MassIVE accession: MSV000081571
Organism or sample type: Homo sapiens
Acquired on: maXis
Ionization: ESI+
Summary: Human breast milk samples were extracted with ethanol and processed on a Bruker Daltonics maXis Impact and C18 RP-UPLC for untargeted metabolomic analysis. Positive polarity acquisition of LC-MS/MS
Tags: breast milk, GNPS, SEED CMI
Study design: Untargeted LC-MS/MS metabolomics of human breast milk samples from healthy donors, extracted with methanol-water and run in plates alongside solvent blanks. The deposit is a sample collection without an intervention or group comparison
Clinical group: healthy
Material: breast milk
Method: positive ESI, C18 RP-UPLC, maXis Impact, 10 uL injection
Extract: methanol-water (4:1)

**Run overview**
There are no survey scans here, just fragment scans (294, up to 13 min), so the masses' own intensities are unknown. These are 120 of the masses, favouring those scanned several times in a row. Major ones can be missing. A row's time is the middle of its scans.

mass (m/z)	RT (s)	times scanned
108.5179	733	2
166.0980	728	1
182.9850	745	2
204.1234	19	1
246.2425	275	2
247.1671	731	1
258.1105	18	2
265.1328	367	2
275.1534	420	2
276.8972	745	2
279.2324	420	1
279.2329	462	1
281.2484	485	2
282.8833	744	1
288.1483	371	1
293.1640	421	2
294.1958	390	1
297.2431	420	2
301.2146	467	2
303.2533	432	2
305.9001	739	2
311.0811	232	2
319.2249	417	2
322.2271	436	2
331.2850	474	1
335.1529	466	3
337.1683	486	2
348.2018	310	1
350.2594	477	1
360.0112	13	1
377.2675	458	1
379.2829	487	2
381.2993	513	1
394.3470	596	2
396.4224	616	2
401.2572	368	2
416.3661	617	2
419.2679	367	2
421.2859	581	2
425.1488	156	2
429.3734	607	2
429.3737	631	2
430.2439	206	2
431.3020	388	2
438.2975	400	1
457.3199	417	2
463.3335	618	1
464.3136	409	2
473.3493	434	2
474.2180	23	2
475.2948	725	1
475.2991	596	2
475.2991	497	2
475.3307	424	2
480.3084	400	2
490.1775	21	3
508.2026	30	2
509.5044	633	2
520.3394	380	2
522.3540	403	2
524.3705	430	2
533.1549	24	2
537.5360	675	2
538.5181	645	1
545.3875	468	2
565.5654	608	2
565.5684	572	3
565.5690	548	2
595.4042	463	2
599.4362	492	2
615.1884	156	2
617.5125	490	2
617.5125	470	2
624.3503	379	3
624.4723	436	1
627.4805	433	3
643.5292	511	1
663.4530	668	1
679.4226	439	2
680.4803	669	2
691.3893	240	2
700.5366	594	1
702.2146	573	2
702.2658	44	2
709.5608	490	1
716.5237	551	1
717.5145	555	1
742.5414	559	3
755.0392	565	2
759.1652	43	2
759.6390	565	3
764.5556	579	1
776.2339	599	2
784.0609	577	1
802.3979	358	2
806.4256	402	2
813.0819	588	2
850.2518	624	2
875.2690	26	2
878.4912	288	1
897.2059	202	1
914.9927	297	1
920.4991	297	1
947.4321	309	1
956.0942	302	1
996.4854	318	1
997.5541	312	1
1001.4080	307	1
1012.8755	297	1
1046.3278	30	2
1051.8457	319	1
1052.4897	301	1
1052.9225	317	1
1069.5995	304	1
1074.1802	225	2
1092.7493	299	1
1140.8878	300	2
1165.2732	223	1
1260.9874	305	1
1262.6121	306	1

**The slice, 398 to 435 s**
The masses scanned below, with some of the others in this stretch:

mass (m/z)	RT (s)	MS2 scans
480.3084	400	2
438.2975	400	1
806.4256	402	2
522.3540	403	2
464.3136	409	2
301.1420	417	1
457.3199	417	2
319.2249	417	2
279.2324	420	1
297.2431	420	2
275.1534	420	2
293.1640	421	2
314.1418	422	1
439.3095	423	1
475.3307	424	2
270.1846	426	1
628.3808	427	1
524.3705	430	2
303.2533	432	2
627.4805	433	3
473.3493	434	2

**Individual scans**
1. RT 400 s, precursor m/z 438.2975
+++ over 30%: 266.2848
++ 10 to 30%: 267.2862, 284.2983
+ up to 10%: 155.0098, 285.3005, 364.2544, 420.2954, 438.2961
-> Tentatively the lipid LPE O-16:1 (C21H44NO6P, [M+H]+). A better scan would help confirm this.
Peaks:
- 266.2848 C18H36N+
- 438.2961 C21H45NO6P+ precursor

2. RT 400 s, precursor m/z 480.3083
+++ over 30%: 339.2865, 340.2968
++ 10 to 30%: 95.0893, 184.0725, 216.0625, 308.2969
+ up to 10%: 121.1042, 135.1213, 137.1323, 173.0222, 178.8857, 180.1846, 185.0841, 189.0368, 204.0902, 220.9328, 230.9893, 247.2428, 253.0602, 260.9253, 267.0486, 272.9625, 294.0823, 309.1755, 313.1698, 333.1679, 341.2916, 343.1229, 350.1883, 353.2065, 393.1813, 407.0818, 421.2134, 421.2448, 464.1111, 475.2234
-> Composition C23H47NO7P+; not identified further.

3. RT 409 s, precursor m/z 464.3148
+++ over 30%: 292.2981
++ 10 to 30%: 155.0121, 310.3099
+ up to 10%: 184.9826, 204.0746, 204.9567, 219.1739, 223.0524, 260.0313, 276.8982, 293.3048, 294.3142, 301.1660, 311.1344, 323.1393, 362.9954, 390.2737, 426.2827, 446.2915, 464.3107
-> Tentative composition C23H47NO6P+.

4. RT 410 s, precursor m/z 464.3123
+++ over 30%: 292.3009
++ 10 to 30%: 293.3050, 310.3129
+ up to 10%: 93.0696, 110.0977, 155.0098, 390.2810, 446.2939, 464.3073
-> Tentatively the lipid LPE O-18:2 (C23H46NO6P, [M+H]+). A better scan would help confirm this.
Peaks:
- 93.0696 C7H9+
- 110.0977 C7H12N+
- 292.3009 C20H38N+
- 310.3129 C20H40NO+

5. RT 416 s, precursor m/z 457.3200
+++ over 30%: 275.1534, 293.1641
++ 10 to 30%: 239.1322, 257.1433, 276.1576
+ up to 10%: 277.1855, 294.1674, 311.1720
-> Formula candidates: C24H46N2O4P+, score 0.13; C23H45N4O3S+, score 0.09.

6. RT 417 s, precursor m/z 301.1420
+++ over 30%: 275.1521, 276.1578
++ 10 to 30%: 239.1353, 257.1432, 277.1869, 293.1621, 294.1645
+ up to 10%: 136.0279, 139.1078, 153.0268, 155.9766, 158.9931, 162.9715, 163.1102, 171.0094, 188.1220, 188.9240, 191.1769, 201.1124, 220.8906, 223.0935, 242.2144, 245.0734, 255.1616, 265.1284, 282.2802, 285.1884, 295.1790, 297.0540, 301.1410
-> Tentative composition C16H22NaO4+. This ion alone may not settle the call. Some main peaks are unassigned, so the spectrum may be mixed.

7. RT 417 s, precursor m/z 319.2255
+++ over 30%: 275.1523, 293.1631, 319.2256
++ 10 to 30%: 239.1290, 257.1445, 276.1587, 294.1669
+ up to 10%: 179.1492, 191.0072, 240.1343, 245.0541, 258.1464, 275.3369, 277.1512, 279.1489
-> Tentative composition C18H32NaO3+. This ion alone may not settle the call. Some main peaks are unassigned, so the spectrum may be mixed.

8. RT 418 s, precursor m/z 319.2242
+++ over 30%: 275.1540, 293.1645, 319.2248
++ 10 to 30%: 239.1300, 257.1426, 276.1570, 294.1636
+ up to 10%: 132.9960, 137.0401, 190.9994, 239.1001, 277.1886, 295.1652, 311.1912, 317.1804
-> Composition C18H32NaO3+; not identified further. This ion alone may not settle the call. Some main peaks are unassigned, so the spectrum may be mixed.

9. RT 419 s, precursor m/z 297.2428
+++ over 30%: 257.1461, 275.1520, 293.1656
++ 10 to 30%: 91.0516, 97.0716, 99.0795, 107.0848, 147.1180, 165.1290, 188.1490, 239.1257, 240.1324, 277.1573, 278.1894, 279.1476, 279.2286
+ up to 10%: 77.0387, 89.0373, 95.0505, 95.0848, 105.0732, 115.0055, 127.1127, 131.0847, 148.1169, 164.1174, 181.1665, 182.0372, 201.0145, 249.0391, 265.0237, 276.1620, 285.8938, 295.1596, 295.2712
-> Likely formula C18H32O3 ([M+H]+, ion C18H33O3+). Some main peaks are unassigned, so the spectrum may be mixed.

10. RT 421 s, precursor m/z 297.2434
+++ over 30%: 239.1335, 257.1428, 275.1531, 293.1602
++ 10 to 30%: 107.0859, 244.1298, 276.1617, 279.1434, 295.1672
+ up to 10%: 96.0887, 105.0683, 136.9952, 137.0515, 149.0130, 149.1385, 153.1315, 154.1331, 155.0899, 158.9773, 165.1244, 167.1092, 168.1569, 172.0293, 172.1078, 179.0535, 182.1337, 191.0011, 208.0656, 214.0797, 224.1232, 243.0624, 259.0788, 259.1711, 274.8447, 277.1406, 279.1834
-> Tentative composition C18H33O3+. A better scan would help confirm this. Some main peaks are unassigned, so the spectrum may be mixed.

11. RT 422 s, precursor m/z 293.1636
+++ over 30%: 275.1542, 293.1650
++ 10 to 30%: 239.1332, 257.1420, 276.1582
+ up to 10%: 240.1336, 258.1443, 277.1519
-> Precursor loses H2O to 275.1542. Formula candidates: C19H21N2O+, score 0.73. The first would be C19H20N2O as [M+H]+.

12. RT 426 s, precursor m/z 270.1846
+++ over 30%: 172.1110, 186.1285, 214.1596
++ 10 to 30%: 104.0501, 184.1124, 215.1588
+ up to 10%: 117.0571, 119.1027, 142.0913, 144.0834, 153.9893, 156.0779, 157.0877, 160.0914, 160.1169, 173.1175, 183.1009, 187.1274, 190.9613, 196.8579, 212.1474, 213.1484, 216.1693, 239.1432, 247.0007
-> Likely formula C18H23NO ([M+H]+, ion C18H24NO+). A better scan would help confirm this.
Peaks:
- 104.0501 C7H6N+
- 184.1124 C13H14N+ (C5H10O lost)
- 186.1285 C13H16N+ (C5H8O lost)
- 214.1596 C15H20N+ (C3H4O lost)
- 239.1432 C17H19O+ (CH5N lost)

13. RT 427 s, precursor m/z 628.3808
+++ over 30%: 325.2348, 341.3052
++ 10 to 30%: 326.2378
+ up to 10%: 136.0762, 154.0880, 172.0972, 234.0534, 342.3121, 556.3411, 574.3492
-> Small ions: 136.0762 C8H10NO+. Formula candidates: C31H54N3O10+, score 0.25.

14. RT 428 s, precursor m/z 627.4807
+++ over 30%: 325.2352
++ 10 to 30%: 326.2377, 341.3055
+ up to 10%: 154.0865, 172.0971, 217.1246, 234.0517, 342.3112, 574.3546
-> Tentative composition C34H68NaO8+.
Peaks:
- 325.2352 C17H34NaO4+
- 341.3055 C21H41O3+

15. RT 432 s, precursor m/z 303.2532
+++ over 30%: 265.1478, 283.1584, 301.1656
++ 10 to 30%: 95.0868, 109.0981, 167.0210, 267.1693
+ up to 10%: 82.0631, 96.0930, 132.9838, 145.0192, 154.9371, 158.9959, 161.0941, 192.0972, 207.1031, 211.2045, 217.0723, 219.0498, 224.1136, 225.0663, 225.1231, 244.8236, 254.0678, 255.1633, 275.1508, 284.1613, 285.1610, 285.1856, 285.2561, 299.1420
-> Composition C17H35O4+; not identified further. A better scan would help confirm this. Some main peaks are unassigned, so the spectrum may be mixed.

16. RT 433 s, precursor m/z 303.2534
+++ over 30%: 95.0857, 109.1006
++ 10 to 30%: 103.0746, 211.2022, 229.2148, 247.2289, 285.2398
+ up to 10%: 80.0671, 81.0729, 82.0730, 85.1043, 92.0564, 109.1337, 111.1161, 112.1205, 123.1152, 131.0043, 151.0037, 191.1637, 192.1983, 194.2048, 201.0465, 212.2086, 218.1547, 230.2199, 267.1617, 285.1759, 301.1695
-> Tentatively the lipid MG 14:0 (C17H34O4, [M+H]+). A better scan would help confirm this.
Peaks:
- 95.0857 C7H11+
- 109.1006 C8H13+
- 247.2289 C14H31O3+ (C3H4O lost)

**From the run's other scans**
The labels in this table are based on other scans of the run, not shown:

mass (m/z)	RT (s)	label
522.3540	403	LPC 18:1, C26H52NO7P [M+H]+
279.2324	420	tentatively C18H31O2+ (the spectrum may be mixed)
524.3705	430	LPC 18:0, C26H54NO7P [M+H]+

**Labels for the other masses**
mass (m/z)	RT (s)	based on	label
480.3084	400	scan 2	probably C23H47NO7P+
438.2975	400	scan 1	tentatively LPE O-16:1, C21H44NO6P [M+H]+
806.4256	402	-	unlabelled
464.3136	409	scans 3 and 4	tentatively LPE O-18:2, C23H46NO6P [M+H]+
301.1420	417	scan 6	tentatively C16H22NaO4+ (the spectrum may be mixed)
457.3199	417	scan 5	unlabelled
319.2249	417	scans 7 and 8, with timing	probably [M+Na]+ of the molecule that gives 297.2431 (C18H32O3)
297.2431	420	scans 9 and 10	probably C18H32O3 [M+H]+ (the spectrum may be mixed)
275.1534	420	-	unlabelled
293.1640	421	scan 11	unlabelled
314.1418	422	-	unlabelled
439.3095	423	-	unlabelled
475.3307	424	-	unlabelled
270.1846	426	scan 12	probably C18H23NO [M+H]+
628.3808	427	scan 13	unlabelled
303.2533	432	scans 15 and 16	tentatively MG 14:0, C17H34O4 [M+H]+
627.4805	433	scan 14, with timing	probably [2M+Na]+ of the molecule that gives 303.2533 (tentatively MG 14:0)
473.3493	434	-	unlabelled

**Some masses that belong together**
- At 420 s, 2 masses probably come from one molecule, C18H32O3: 297.2431 [M+H]+ and 319.2249 [M+Na]+.
- At 432 s, 2 masses probably come from one molecule, tentatively MG 14:0 (C17H34O4): 303.2533 [M+H]+ and 627.4805 [2M+Na]+.